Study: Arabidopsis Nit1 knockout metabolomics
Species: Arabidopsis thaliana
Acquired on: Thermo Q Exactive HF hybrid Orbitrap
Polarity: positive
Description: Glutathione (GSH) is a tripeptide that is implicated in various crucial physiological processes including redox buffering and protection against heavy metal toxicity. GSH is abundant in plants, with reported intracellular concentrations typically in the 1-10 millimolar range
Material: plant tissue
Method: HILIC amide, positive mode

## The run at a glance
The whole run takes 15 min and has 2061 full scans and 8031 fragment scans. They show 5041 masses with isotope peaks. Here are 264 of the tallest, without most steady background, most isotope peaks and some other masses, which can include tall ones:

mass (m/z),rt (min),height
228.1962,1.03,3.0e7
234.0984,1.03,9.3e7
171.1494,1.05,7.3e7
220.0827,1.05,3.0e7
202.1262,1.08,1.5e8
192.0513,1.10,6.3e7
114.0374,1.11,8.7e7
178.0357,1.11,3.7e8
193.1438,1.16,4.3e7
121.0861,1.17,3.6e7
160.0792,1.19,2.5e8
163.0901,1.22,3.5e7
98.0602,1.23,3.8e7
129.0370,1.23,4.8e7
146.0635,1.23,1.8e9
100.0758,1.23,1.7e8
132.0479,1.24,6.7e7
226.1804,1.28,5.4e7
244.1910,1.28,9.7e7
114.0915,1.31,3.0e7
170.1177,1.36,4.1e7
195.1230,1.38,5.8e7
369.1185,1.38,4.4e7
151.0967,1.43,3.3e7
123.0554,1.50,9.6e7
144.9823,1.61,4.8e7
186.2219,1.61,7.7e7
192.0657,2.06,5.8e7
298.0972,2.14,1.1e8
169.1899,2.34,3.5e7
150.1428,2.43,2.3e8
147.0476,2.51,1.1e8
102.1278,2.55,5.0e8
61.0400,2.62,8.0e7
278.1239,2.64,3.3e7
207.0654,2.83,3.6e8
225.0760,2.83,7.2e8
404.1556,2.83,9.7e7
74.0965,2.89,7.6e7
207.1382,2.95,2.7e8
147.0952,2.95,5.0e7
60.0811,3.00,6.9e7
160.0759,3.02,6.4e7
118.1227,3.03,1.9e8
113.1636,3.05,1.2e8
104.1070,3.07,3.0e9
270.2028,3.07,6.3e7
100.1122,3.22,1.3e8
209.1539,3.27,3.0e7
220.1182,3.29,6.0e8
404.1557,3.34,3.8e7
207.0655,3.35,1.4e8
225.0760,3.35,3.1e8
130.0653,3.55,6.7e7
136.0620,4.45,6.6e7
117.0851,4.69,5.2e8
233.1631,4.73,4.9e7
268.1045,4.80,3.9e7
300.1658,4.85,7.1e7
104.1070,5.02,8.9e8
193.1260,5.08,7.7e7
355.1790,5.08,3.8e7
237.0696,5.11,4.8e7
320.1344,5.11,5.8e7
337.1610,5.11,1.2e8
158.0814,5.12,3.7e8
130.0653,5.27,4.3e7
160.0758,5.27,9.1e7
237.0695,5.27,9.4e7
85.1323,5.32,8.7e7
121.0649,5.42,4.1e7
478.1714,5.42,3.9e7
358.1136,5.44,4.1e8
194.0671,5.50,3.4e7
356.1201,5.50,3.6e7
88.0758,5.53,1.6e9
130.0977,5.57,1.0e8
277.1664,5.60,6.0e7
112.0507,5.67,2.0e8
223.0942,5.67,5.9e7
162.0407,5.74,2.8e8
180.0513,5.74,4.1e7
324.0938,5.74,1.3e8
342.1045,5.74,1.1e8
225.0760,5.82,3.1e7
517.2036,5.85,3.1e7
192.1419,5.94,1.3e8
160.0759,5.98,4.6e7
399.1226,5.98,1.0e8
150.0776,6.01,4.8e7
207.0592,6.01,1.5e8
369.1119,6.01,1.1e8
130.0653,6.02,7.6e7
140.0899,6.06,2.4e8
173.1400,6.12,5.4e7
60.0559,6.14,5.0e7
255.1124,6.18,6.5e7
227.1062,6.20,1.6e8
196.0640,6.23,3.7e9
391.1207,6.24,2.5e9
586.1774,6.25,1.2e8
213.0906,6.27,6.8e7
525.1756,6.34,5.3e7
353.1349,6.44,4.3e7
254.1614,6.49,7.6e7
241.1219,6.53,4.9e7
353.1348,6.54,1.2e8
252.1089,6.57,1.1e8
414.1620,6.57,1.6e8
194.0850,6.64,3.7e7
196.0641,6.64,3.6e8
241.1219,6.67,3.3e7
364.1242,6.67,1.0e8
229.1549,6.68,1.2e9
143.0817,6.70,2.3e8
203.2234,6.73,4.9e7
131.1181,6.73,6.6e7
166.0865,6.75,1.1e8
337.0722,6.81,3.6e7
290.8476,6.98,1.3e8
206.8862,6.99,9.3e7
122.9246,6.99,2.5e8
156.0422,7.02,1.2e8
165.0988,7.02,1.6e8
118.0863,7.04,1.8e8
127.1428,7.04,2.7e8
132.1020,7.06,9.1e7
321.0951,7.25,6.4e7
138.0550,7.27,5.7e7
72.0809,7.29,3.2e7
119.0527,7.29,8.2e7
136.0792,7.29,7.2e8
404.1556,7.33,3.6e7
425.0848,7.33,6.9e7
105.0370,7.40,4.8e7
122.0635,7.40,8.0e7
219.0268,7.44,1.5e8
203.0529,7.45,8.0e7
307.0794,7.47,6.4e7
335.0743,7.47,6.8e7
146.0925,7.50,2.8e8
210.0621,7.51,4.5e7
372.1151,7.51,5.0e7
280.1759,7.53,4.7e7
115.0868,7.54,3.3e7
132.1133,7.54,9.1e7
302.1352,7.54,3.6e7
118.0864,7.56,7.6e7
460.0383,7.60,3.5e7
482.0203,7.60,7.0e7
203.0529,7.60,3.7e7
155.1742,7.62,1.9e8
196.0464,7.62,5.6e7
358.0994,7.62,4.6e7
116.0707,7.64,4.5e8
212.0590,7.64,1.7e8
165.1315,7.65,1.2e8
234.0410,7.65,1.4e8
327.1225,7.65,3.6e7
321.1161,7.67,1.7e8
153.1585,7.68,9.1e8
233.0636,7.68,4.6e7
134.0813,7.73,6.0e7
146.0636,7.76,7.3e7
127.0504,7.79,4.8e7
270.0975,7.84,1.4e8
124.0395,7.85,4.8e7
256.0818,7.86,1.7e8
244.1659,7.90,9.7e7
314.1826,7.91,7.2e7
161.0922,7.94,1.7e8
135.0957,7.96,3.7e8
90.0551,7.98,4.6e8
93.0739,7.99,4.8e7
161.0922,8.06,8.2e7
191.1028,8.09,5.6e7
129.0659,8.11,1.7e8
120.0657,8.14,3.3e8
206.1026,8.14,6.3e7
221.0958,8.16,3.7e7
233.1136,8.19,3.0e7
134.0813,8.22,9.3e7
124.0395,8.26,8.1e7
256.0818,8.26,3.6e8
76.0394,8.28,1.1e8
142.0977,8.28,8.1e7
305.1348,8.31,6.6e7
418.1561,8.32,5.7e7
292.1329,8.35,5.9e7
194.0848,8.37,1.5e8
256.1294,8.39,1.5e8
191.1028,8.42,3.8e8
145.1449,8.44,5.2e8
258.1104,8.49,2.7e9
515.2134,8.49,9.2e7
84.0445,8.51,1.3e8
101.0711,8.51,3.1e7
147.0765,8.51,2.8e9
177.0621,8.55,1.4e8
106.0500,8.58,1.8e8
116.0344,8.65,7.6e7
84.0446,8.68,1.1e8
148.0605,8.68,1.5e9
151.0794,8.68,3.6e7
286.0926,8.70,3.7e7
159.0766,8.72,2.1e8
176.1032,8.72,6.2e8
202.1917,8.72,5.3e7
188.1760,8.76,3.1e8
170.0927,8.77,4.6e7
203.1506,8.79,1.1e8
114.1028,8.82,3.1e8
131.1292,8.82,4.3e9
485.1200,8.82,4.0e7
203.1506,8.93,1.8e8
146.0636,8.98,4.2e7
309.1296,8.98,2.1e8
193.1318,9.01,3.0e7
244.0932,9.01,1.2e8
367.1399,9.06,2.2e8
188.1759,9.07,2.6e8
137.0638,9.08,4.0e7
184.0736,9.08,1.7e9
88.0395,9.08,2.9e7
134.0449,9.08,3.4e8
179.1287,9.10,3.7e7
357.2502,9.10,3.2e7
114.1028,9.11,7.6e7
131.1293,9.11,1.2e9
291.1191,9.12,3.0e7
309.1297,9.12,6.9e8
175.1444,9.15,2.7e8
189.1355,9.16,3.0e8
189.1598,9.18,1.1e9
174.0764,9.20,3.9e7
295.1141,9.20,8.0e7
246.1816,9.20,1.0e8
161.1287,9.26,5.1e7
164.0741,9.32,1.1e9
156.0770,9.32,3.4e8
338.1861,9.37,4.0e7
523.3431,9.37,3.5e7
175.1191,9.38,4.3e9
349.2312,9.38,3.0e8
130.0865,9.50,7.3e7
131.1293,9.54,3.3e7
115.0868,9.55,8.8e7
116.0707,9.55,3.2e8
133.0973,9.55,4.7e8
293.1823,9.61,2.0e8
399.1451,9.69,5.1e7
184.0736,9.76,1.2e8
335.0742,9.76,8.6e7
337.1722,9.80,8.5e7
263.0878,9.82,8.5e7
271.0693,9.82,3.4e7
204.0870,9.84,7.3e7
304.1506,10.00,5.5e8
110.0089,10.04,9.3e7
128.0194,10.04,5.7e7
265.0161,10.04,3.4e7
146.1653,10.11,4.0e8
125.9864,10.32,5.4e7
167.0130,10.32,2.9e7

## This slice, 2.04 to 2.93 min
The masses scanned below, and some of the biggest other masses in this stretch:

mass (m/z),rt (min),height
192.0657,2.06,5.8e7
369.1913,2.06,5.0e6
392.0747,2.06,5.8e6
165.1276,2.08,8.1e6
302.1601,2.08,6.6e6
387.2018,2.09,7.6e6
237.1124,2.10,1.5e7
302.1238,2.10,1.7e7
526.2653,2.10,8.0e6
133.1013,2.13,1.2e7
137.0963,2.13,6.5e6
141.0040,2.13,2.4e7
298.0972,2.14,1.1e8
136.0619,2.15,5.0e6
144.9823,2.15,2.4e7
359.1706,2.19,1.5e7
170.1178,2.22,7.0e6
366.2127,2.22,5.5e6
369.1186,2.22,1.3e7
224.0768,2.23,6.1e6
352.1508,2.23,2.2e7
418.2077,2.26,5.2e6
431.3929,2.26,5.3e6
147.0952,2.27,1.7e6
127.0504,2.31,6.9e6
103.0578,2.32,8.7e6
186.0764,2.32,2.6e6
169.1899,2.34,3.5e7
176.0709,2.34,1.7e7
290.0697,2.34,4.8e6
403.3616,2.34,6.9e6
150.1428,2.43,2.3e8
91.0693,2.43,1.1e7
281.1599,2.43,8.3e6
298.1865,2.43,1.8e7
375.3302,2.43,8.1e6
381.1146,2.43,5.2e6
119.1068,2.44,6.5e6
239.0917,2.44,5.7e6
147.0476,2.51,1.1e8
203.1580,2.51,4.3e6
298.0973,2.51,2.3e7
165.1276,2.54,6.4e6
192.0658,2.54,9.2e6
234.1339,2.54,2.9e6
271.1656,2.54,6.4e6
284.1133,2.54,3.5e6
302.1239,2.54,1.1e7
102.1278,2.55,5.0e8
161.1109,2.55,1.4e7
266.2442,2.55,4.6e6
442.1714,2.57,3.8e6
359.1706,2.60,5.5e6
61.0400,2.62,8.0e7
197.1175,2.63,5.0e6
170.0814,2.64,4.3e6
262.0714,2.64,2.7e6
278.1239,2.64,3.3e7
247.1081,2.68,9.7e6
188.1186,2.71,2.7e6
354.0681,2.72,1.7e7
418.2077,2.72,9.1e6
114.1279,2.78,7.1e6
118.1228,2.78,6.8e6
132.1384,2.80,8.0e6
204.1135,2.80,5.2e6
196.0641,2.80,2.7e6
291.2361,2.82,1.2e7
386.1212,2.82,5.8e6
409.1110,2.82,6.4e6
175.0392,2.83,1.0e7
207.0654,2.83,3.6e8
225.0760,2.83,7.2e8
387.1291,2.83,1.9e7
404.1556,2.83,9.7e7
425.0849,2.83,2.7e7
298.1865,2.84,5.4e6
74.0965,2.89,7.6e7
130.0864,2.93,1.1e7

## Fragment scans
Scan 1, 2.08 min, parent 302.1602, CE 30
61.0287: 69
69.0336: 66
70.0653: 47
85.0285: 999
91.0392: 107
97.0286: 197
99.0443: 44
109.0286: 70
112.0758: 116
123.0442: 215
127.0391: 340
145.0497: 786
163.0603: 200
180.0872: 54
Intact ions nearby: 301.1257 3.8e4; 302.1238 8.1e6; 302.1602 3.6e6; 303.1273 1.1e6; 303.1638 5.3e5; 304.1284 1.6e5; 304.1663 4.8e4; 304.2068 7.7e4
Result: Composition C14H24NO6+; not identified further. Class: Organooxygen compounds.
Peak formulas, by exact mass:
61.0287 C2H5O2+
69.0336 C4H5O+
85.0285 C4H5O2+
91.0392 C3H7O3+
97.0286 C5H5O2+
99.0443 C5H7O2+
109.0286 C6H5O2+ (C8H19NO4 lost)
123.0442 C7H7O2+ (C7H17NO4 lost)
127.0391 C6H7O3+ (C8H17NO3 lost)
145.0497 C6H9O4+ (C8H15NO2 lost)
163.0603 C6H11O5+ (C8H13NO lost)
180.0872 C6H14NO5+ (C8H10O lost)

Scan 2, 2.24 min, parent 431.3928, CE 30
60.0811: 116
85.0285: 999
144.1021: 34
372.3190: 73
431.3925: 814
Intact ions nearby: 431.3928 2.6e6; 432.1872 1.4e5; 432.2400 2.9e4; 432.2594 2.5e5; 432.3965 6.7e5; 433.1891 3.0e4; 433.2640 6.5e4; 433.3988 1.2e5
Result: Composition C25H52NO4+; not identified further. What was isolated is the M+1 isotope of that ion.

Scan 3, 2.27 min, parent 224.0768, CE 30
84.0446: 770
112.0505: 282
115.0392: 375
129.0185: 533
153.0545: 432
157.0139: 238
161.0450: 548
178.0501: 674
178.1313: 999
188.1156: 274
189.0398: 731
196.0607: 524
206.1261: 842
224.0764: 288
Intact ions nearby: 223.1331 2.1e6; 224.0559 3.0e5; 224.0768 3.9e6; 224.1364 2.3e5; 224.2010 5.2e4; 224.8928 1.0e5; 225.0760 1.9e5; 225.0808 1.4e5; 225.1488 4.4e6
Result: Composition C7H14NO7+; not identified further.

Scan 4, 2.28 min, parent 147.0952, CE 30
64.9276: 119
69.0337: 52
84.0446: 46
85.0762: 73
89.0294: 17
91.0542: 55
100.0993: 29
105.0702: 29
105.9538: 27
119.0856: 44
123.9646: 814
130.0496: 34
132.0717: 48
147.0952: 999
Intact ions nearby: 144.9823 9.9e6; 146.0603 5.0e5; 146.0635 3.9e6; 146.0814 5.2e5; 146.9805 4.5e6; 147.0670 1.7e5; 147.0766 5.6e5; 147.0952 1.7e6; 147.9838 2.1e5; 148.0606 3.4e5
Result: Small ions: 85.0762 C4H9N2+. The spectrum may be mixed.

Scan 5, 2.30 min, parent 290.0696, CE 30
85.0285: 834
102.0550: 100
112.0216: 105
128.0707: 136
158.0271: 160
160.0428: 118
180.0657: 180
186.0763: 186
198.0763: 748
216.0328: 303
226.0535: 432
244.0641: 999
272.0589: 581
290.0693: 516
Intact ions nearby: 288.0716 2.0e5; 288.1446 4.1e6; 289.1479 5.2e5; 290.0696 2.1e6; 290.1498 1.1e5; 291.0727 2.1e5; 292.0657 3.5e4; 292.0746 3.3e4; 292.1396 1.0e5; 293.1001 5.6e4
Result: C11H16NO6S+; most likely C11H15NO6S as [M+H]+. No structure assigned. Class: Carboxylic acids and derivatives.
Peak formulas, by exact mass:
85.0285 C4H5O2+
102.0550 C4H8NO2+ (C7H8O4S lost)
112.0216 C5H6NS+ (C6H10O6 lost)
128.0707 C6H10NO2+ (C5H6O4S lost)
158.0271 C6H8NO2S+ (C5H8O4 lost)
160.0428 C6H10NO2S+ (C5H6O4 lost)
180.0657 C9H10NO3+ (C2H6O3S lost)
186.0763 C8H12NO4+ (C3H4O2S lost)
198.0763 C9H12NO4+ (C2H4O2S lost)
216.0328 C8H10NO4S+ (C3H6O2 lost)
226.0535 C10H12NO3S+ (CH2O2 + H2O lost)
244.0641 C10H14NO4S+ (CH2O2 lost)
272.0589 C11H14NO5S+ (H2O lost)
290.0693 C11H16NO6S+ precursor

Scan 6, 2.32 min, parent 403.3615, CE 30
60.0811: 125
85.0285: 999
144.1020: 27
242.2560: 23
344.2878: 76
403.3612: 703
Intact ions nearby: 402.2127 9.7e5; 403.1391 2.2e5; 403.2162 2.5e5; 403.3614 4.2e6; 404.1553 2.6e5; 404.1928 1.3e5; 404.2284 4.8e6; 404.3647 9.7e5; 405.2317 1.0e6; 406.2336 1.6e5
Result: Composition C23H48NO4+; not identified further. What was isolated is the M+1 isotope of that ion.

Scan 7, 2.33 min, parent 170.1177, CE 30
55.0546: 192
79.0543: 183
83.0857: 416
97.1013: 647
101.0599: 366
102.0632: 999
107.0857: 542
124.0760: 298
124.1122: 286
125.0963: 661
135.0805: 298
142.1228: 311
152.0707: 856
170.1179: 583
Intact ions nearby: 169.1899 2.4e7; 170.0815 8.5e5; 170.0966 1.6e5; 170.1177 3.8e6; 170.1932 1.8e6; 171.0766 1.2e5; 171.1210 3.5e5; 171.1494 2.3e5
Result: Composition C9H16NO2+; not identified further.
Peak formulas, by exact mass:
55.0546 C4H7+ (C5H9NO2 lost)
79.0543 C6H7+ (C3H9NO2 lost)
83.0857 C6H11+ (C3H5NO2 lost)
97.1013 C7H13+ (C2H3NO2 lost)
101.0599 C5H9O2+ (C4H7N lost)
107.0857 C8H11+ (CH5NO2 lost)
124.0760 C7H10NO+ (C2H6O lost)
124.1122 C8H14N+ (CH2O2 lost)
125.0963 C8H13O+ (CH3NO lost)
135.0805 C9H11O+ (H2O + NH3 lost)
142.1228 C8H16NO+ (CO lost)
170.1179 C9H16NO2+ precursor

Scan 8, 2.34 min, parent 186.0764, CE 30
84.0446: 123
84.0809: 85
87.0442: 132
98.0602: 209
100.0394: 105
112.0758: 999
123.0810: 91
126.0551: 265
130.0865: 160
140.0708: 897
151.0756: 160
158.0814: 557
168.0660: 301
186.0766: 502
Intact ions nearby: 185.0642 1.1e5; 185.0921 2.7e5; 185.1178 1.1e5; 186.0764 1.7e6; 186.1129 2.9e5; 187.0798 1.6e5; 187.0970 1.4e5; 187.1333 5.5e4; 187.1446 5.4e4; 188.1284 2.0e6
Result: Composition C8H12NO4+; not identified further.
Peak formulas, by exact mass:
84.0446 C4H6NO+ (C4H6O3 lost)
84.0809 C5H10N+ (C3H2O4 lost)
87.0442 C4H7O2+ (C4H5NO2 lost)
98.0602 C5H8NO+ (C3H4O3 lost)
100.0394 C4H6NO2+ (C4H6O2 lost)
112.0758 C6H10NO+ (C2H2O3 lost)
126.0551 C6H8NO2+ (C2H4O2 lost)
130.0865 C6H12NO2+ (C2O2 lost)
140.0708 C7H10NO2+ (CH2O2 lost)
158.0814 C7H12NO3+ (CO lost)
168.0660 C8H10NO3+ (H2O lost)
186.0766 C8H12NO4+ precursor

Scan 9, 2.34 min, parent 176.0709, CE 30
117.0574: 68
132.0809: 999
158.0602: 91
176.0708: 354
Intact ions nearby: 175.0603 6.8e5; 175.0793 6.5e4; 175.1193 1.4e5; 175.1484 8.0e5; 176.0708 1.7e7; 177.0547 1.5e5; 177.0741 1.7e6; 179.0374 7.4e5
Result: Tentatively 1-Methylindole-3-carboxylic acid, Cn1cc(C(=O)O)c2ccccc21 or a related isomer (C10H9NO2, [M+H]+). Class: Indoles and derivatives.
Ranked candidates for C10H9NO2 [M+H]+:
1-Methylindole-3-carboxylic acid, Cn1cc(C(=O)O)c2ccccc21 0.26
something else 0.74
Peak formulas, by exact mass:
132.0809 C9H10N+ (CO2 lost)
158.0602 C10H8NO+ (H2O lost)
176.0708 C10H10NO2+ precursor

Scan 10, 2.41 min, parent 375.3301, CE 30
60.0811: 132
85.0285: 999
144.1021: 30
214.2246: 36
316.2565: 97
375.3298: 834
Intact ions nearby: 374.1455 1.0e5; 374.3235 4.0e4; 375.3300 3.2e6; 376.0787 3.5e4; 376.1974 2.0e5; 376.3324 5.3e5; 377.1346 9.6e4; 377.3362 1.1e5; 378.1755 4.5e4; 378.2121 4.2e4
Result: Small ions: 85.0285 C4H5O2+, 60.0811 C3H10N+.

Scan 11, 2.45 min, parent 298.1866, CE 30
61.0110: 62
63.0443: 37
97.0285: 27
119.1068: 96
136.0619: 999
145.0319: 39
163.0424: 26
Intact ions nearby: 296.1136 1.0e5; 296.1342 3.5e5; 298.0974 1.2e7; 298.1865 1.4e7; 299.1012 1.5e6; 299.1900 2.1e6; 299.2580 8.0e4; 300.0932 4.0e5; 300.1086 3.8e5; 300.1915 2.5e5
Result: Composition C12H28NO7+; not identified further. A better scan would help confirm this.

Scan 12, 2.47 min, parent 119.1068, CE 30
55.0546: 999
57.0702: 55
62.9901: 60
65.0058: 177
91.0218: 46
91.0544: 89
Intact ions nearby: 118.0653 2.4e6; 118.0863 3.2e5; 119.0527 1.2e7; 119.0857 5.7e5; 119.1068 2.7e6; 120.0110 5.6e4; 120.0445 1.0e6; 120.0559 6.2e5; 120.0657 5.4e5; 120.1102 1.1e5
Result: C6H15O2+; most likely C6H14O2 as [M+H]+. No structure assigned. Class: Organooxygen compounds.
Ranked candidates for C6H14O2 [M+H]+:
1,6-hexanediol, OCCCCCCO 0.35
4-Methyl-1,2-dihydroxypentane, CC(C)CC(O)CO 0.07
1,2-Hexanediol, CCCCC(O)CO 0.05
something else 0.53
Peak formulas, by exact mass:
55.0546 C4H7+
57.0702 C4H9+ (C2H6O2 lost)

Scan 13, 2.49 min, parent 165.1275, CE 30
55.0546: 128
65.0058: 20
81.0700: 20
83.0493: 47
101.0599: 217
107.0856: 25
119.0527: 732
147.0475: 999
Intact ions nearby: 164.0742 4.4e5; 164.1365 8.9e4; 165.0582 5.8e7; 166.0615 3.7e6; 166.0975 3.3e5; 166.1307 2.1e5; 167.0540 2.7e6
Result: Best ion formula, uncertain: C11H17O+. Some main peaks are unassigned, so the spectrum may be mixed. The spectrum may be mixed.

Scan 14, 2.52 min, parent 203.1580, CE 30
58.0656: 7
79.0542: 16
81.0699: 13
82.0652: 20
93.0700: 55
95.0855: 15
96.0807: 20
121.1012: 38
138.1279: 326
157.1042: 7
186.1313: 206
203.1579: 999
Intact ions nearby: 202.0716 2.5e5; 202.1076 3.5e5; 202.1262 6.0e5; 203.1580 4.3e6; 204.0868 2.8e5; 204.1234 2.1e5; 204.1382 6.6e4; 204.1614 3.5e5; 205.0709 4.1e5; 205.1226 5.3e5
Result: Composition C10H23N2S+; not identified further.
Peak formulas, by exact mass:
79.0542 C6H7+
81.0699 C6H9+
82.0652 C5H8N+
93.0700 C7H9+
95.0855 C7H11+
96.0807 C6H10N+
138.1279 C9H16N+
186.1313 C10H20NS+ (NH3 lost)
203.1579 C10H23N2S+ precursor

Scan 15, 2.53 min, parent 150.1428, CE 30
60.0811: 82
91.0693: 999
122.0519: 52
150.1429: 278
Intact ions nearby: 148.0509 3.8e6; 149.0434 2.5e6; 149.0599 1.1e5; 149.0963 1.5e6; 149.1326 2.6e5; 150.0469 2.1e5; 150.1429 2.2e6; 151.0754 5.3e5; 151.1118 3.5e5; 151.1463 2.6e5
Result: Losses from the precursor: C3H9N to 91.0693.

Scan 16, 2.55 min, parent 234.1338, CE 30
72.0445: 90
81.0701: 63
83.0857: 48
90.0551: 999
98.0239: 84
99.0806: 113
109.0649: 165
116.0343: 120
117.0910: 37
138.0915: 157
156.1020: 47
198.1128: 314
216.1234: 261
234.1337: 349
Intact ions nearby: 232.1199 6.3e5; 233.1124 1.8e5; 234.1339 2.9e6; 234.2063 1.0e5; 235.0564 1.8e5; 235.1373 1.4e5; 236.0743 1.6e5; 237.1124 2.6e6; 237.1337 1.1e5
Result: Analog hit: pantothenic acid | CC(C)(CO)C(O)C(=O)NCCC(=O)O | [M+H]+ | delta +14.0157 | +CH2. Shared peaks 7, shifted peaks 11. So [M+H]+ of C10H19NO5. The formula is firmer than the structure.
Peak formulas, by exact mass:
72.0445 C3H6NO+ (C7H14O4 lost)
81.0701 C6H9+ (C4H11NO5 lost)
83.0857 C6H11+ (C4H9NO5 lost)
90.0551 C3H8NO2+ (C7H12O3 lost)
98.0239 C4H4NO2+
99.0806 C6H11O+ (C4H9NO4 lost)
109.0649 C7H9O+
116.0343 C4H6NO3+ (C6H14O2 lost)
117.0910 C6H13O2+ (C4H7NO3 lost)
138.0915 C8H12NO+
156.1020 C8H14NO2+ (C2H6O3 lost)
198.1128 C10H16NO3+ (2 H2O lost)
216.1234 C10H18NO4+ (H2O lost)
234.1337 C10H20NO5+ precursor

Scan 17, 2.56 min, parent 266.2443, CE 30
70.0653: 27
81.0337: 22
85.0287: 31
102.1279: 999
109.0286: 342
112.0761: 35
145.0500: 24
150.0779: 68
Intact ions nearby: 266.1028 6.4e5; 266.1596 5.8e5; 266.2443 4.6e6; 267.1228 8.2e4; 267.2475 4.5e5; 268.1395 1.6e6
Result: Small ions: 102.1279 C6H16N+.

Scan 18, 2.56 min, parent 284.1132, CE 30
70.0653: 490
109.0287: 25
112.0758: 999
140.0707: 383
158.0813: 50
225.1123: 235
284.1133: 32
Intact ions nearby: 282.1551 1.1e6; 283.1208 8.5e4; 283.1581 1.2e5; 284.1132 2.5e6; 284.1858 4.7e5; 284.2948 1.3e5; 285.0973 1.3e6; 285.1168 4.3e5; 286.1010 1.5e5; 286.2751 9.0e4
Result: Composition C13H18NO6+; not identified further. Class: Carboxylic acids and derivatives.
Peak formulas, by exact mass:
70.0653 C4H8N+
112.0758 C6H10NO+ (C7H8O5 lost)
140.0707 C7H10NO2+ (C6H8O4 lost)
158.0813 C7H12NO3+ (C6H6O3 lost)
225.1123 C12H17O4+ (CHNO2 lost)
284.1133 C13H18NO6+ precursor

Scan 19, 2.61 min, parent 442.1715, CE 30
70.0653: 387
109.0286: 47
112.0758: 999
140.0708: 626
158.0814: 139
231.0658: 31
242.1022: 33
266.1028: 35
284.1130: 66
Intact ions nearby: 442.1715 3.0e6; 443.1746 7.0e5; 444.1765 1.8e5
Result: Composition C20H28NO10+; not identified further. Class: Carboxylic acids and derivatives.
Peak formulas, by exact mass:
70.0653 C4H8N+
109.0286 C6H5O2+
112.0758 C6H10NO+
140.0708 C7H10NO2+
158.0814 C7H12NO3+
284.1130 C13H18NO6+ (C7H10O4 lost)

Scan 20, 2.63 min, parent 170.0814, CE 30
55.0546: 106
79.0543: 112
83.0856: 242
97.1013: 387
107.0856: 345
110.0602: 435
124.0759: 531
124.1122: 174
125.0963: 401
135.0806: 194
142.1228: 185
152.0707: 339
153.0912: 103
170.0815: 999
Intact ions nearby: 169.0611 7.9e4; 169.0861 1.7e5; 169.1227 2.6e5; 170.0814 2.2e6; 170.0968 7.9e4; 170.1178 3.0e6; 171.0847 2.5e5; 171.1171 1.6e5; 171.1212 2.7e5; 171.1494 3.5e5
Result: C8H12NO3+; most likely C8H11NO3 as [M+H]+. No structure assigned. The spectrum may be mixed.
Peak formulas, by exact mass:
55.0546 C4H7+ (C4H5NO3 lost)
79.0543 C6H7+ (C2H5NO3 lost)
83.0856 C6H11+ (C2HNO3 lost)
110.0602 C6H8NO+ (C2H4O2 lost)
124.0759 C7H10NO+ (CH2O2 lost)
152.0707 C8H10NO2+ (H2O lost)
170.0815 C8H12NO3+ precursor

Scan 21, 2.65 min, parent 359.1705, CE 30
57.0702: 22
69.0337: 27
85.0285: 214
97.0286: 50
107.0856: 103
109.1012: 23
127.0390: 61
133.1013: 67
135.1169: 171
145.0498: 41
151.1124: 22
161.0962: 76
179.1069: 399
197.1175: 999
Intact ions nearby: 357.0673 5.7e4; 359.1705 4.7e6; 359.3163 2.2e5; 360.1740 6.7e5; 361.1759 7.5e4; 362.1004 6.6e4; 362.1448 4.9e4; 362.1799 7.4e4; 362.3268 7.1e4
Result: Tentatively CC1(C)CC(OC2OC(CO)C(O)C(O)C2O)CC2(C)OC(=O)C=C12 or a related isomer (C17H26O8, [M+H]+). Class: Organooxygen compounds.
Peak formulas, by exact mass:
85.0285 C4H5O2+
97.0286 C5H5O2+
107.0856 C8H11+
127.0390 C6H7O3+
133.1013 C10H13+
135.1169 C10H15+
145.0498 C6H9O4+
161.0962 C11H13O+ (C6H14O7 lost)
179.1069 C11H15O2+ (C6H12O6 lost)
197.1175 C11H17O3+ (C6H10O5 lost)

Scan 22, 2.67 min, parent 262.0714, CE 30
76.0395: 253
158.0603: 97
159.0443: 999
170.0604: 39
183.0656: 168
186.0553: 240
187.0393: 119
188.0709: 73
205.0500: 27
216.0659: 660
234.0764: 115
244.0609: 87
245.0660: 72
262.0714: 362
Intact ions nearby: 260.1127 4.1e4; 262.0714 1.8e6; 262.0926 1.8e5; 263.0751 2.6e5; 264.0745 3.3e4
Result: C13H12NO5+; most likely C13H11NO5 as [M+H]+. No structure assigned. Class: Carboxylic acids and derivatives.
Peak formulas, by exact mass:
76.0395 C2H6NO2+ (C11H6O3 lost)
158.0603 C10H8NO+ (C3H4O4 lost)
159.0443 C10H7O2+ (C3H5NO3 lost)
186.0553 C11H8NO2+ (C2H4O3 lost)
187.0393 C11H7O3+ (C2H5NO2 lost)
188.0709 C11H10NO2+ (C2H2O3 lost)
216.0659 C12H10NO3+ (CH2O2 lost)
234.0764 C12H12NO4+ (CO lost)
244.0609 C13H10NO4+ (H2O lost)
262.0714 C13H12NO5+ precursor

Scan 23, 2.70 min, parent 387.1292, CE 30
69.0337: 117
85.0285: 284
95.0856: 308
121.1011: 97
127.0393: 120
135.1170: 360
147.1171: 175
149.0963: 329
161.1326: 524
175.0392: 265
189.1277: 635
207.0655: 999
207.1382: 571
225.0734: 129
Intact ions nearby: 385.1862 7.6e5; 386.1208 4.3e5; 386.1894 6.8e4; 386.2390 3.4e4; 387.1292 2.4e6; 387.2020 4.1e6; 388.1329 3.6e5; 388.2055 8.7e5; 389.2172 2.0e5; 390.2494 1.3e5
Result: Tentatively Sinapoylhexoside, COc1cc(C=CC(=O)OC2OC(CO)C(O)C(O)C2O)cc(OC)c1O or a related isomer (C17H22O10, [M+H]+). The spectrum may be mixed.
Peak formulas, by exact mass:
69.0337 C4H5O+
85.0285 C4H5O2+
95.0856 C7H11+
121.1011 C9H13+
127.0393 C6H7O3+
135.1170 C10H15+
147.1171 C11H15+
149.0963 C10H13O+
161.1326 C12H17+
175.0392 C10H7O3+
189.1277 C13H17O+ (C4H6O9 lost)
207.0655 C11H11O4+ (C6H12O6 lost)
207.1382 C13H19O2+ (C4H4O8 lost)

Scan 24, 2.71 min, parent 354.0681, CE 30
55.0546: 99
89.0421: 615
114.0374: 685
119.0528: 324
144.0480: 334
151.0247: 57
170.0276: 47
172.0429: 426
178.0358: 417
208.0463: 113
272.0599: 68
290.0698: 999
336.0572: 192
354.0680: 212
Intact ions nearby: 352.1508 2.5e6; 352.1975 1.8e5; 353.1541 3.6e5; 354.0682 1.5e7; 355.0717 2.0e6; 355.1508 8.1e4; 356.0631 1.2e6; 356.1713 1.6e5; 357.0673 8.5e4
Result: Losses from the precursor: H2O to 336.0572, C6H8O6 to 178.0358. Small ions: 55.0546 C4H7+. Ranked ion formulas (unconfirmed): C12H20NO7S2+ 0.19.

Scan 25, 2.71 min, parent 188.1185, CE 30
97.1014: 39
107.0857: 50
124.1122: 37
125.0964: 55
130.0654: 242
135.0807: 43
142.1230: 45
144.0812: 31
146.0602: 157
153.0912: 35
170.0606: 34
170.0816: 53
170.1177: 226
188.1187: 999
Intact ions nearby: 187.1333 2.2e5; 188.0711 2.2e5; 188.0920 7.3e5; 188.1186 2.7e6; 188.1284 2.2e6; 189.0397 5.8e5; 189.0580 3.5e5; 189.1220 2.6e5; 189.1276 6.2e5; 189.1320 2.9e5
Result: Best ion formula, uncertain: C11H14N3+. The spectrum may be mixed.

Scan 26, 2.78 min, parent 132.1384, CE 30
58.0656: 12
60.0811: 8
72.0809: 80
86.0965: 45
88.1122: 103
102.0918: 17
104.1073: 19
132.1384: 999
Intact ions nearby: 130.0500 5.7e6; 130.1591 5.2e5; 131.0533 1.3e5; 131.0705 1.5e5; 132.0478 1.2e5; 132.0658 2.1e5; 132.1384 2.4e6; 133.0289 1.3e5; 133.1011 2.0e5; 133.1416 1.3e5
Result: Tentatively diethyl-(2-hydroxyethyl)-methylazanium, CC[N+](C)(CC)CCO (C7H18NO, [M]+). Class: Organonitrogen compounds.
Ranked candidates for C7H18NO [M]+:
diethyl-(2-hydroxyethyl)-methylazanium, CC[N+](C)(CC)CCO 0.68
something else 0.32
Peak formulas, by exact mass:
58.0656 C3H8N+ (C4H10O lost)
60.0811 C3H10N+ (C4H8O lost)
72.0809 C4H10N+ (C3H8O lost)
86.0965 C5H12N+ (C2H6O lost)
88.1122 C5H14N+ (C2H4O lost)
102.0918 C5H12NO+ (C2H6 lost)
104.1073 C5H14NO+ (C2H4 lost)
132.1384 C7H18NO+ precursor

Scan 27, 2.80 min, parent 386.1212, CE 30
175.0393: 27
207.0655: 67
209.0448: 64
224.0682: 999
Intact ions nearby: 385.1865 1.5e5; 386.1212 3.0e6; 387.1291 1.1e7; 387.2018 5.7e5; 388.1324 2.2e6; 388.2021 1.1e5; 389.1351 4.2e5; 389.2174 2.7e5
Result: Losses from the precursor: C6H10O5 to 224.0682. Ranked ion formulas (unconfirmed): C13H25NO10P+ 0.41; C18H21NNaO7+ 0.12.

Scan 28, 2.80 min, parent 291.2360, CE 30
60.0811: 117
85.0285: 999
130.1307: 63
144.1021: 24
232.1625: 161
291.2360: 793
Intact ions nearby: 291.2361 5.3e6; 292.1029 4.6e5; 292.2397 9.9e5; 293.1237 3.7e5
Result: Losses from the precursor: C3H9N to 232.1625. Small ions: 85.0285 C4H5O2+, 60.0811 C3H10N+.

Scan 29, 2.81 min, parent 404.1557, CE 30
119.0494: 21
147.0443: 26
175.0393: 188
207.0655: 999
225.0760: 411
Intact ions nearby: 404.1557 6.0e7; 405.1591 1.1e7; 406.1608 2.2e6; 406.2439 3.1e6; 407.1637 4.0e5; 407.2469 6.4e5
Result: Comes out with scan 23, and the two masses fit one molecule, C17H22O10, as [M+H]+ there and [M+NH4]+ here. Without that clue: Tentatively Sinapic acid O-glucoside, COc1cc(C=CC(=O)O)cc(OC)c1OC1OC(CO)C(O)C(O)C1O or a related isomer (C17H22O10, [M+NH4]+). Class: Organooxygen compounds.
Ranked candidates for C17H22O10 [M+NH4]+:
Sinapic acid O-glucoside, COc1cc(C=CC(=O)O)cc(OC)c1OC1OC(CO)C(O)C(O)C1O 0.38
Sinapoylhexoside, COc1cc(C=CC(=O)OC2OC(CO)C(O)C(O)C2O)cc(OC)c1O 0.38
something else 0.24
Peak formulas, by exact mass:
175.0393 C10H7O3+
207.0655 C11H11O4+ (C6H15NO6 lost)
225.0760 C11H13O5+ (C6H13NO5 lost)

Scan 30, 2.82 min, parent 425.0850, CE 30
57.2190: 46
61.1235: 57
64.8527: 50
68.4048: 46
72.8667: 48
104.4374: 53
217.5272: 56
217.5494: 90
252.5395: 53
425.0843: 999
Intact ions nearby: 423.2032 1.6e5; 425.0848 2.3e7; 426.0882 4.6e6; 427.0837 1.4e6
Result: Comes out with scan 23, and the two masses fit one molecule, C17H22O10, as [M+H]+ there and [M+K]+ here. That would make the ion C17H22KO10+.

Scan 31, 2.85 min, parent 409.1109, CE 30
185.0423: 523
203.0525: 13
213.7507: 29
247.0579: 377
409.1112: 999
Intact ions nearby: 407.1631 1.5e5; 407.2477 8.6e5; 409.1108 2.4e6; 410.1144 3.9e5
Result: Appears at about the same time as scan 23, and the two masses fit one molecule, C17H22O10, as [M+H]+ there and [M+Na]+ here. Tentatively Sinapoylhexoside, COc1cc(C=CC(=O)OC2OC(CO)C(O)C(O)C2O)cc(OC)c1O or a related isomer (C17H22O10, [M+Na]+).
Ranked candidates for C17H22O10 [M+Na]+:
Sinapoylhexoside, COc1cc(C=CC(=O)OC2OC(CO)C(O)C(O)C2O)cc(OC)c1O 0.13
Sinapic acid O-glucoside, COc1cc(C=CC(=O)O)cc(OC)c1OC1OC(CO)C(O)C(O)C1O 0.07
something else 0.80
Peak formulas, by exact mass:
185.0423 C6H10NaO5+
247.0579 C11H12NaO5+ (C6H10O5 lost)
409.1112 C17H22NaO10+ precursor

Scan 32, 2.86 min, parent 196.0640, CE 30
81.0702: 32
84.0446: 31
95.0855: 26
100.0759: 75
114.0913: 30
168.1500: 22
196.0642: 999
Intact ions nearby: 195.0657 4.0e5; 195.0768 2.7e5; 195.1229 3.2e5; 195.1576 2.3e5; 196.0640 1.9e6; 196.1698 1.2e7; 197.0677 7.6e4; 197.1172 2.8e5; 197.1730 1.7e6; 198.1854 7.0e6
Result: Likely MES, O=S(=O)(O)CCN1CCOCC1 (C6H13NO4S, [M+H]+). The spectrum may be mixed.
Ranked candidates for C6H13NO4S [M+H]+:
MES, O=S(=O)(O)CCN1CCOCC1 0.73
something else 0.27
Peak formulas, by exact mass:
81.0702 C6H9+
84.0446 C4H6NO+
100.0759 C5H10NO+ methylene-morpholinium
114.0913 C6H12NO+ from *CCN1CCOCC1
196.0642 C6H14NO4S+ precursor

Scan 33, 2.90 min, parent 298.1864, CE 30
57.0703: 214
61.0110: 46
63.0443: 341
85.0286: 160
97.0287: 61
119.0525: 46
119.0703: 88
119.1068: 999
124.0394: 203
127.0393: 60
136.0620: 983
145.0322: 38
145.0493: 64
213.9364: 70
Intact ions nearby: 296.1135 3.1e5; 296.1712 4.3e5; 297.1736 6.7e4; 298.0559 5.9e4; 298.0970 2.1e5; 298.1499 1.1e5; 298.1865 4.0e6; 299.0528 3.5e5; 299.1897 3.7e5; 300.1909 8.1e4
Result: Composition C12H28NO7+; not identified further.
Peak formulas, by exact mass:
57.0703 C4H9+
63.0443 C2H7O2+
85.0286 C4H5O2+
97.0287 C5H5O2+
119.0703 C5H11O3+ (C7H17NO4 lost)
119.1068 C6H15O2+ (C6H13NO5 lost)
127.0393 C6H7O3+
145.0493 C6H9O4+

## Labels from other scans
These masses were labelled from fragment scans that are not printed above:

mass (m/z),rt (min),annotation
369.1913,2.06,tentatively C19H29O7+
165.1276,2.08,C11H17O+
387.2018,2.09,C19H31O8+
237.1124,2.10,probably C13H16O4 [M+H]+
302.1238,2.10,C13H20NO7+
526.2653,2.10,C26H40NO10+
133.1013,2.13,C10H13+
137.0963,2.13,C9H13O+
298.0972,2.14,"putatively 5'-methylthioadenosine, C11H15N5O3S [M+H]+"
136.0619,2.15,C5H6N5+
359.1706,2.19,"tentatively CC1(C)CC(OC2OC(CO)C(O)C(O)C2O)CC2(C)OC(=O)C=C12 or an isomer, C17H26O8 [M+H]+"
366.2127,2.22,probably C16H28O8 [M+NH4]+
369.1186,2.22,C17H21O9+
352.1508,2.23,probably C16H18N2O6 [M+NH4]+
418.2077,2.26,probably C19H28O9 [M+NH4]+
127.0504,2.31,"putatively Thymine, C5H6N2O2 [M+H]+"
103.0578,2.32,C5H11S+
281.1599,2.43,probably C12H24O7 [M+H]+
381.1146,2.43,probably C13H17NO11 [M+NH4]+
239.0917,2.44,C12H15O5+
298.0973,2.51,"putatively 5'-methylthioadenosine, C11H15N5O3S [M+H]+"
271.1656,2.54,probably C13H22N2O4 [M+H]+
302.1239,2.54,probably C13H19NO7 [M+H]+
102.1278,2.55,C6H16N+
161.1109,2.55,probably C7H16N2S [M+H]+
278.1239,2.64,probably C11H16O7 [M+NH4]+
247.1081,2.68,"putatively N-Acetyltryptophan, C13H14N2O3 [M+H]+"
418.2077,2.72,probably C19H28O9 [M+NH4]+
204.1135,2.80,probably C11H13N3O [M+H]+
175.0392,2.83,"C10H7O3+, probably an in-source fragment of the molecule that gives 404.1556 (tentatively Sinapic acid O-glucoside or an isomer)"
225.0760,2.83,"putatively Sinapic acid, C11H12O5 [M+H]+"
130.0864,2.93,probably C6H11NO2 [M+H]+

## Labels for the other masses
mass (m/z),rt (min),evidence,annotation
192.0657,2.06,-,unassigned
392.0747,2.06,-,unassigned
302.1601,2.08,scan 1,C14H24NO6+
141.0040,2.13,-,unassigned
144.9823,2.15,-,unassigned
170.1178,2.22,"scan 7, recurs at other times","C9H16NO2+ (perhaps background, or a peak's tail)"
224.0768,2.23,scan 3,probably C7H14NO7+
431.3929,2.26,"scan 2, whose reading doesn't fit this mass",unassigned
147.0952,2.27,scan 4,unassigned
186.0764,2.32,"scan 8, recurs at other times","C8H12NO4+ (perhaps background, or a peak's tail)"
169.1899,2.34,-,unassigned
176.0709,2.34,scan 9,"tentatively 1-Methylindole-3-carboxylic acid or an isomer, C10H9NO2 [M+H]+"
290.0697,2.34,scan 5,probably C11H15NO6S [M+H]+
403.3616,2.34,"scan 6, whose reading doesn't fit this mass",unassigned
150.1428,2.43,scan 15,unassigned
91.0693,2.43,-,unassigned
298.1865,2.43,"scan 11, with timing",probably [M+NH4]+ of the molecule that gives 281.1599 (C12H24O7)
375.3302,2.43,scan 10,unassigned
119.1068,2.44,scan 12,probably C6H14O2 [M+H]+
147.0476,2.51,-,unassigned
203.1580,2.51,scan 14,C10H23N2S+
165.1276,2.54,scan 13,tentatively C11H17O+ (the spectrum may be mixed)
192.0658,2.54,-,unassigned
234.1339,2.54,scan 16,probably C10H19NO5 [M+H]+
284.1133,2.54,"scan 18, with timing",probably [M+H-H2O]+ of the molecule that gives 302.1239 (C13H19NO7)
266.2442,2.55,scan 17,unassigned
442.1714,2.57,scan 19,C20H28NO10+
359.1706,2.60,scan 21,"tentatively CC1(C)CC(OC2OC(CO)C(O)C(O)C2O)CC2(C)OC(=O)C=C12 or an isomer, C17H26O8 [M+H]+"
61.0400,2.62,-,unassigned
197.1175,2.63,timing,probably an in-source fragment of the molecule that gives 359.1706 (C17H26O8)
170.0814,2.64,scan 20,probably C8H11NO3 [M+H]+ (the spectrum may be mixed)
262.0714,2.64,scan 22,probably C13H11NO5 [M+H]+
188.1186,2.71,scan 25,tentatively C11H14N3+ (the spectrum may be mixed)
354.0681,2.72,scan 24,unassigned
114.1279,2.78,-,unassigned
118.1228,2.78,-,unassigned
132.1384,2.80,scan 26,"tentatively diethyl-(2-hydroxyethyl)-methylazanium, C7H18NO [M]+"
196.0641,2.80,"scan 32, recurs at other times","likely MES, C6H13NO4S [M+H]+ (the spectrum may be mixed), usually a lab contaminant (perhaps background, or a peak's tail)"
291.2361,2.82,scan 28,unassigned
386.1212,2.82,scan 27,unassigned
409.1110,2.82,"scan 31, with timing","tentatively Sinapoylhexoside or an isomer, C17H22O10 [M+Na]+, though it may just be [M+Na]+ of the molecule that gives 404.1556 (tentatively Sinapic acid O-glucoside or an isomer)"
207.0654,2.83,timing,probably [M+H-H2O]+ of the molecule that gives 225.0760 (putatively Sinapic acid)
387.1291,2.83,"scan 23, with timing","tentatively Sinapoylhexoside or an isomer, C17H22O10 [M+H]+ (the spectrum may be mixed), though it may just be [M+H]+ of the molecule that gives 404.1556 (tentatively Sinapic acid O-glucoside or an isomer)"
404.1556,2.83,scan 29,"tentatively Sinapic acid O-glucoside or an isomer, C17H22O10 [M+NH4]+"
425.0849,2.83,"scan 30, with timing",probably [M+K]+ of the molecule that gives 404.1556 (tentatively Sinapic acid O-glucoside or an isomer)
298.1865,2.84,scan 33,C12H28NO7+
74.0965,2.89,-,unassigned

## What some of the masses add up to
- At 2.43 min, 2 masses probably come from one molecule, C12H24O7: 281.1599 [M+H]+ and 298.1865 [M+NH4]+.
- At 2.54 min, 2 masses probably come from one molecule, C13H19NO7: 302.1239 [M+H]+ and 284.1133 [M+H-H2O]+.
- At 2.60 min, 2 masses probably come from one molecule, tentatively CC1(C)CC(OC2OC(CO)C(O)C(O)C2O)CC2(C)OC(=O)C=C12 or an isomer (C17H26O8): 359.1706 [M+H]+ and 197.1175 fragment.
- At 2.83 min, 2 masses probably come from one molecule, putatively Sinapic acid (C11H12O5): 225.0760 [M+H]+ and 207.0654 [M+H-H2O]+.
- At 2.83 min, 3 masses probably come from one molecule, tentatively Sinapic acid O-glucoside or an isomer (C17H22O10): 404.1556 [M+NH4]+, 425.0849 [M+K]+ and 175.0392 fragment.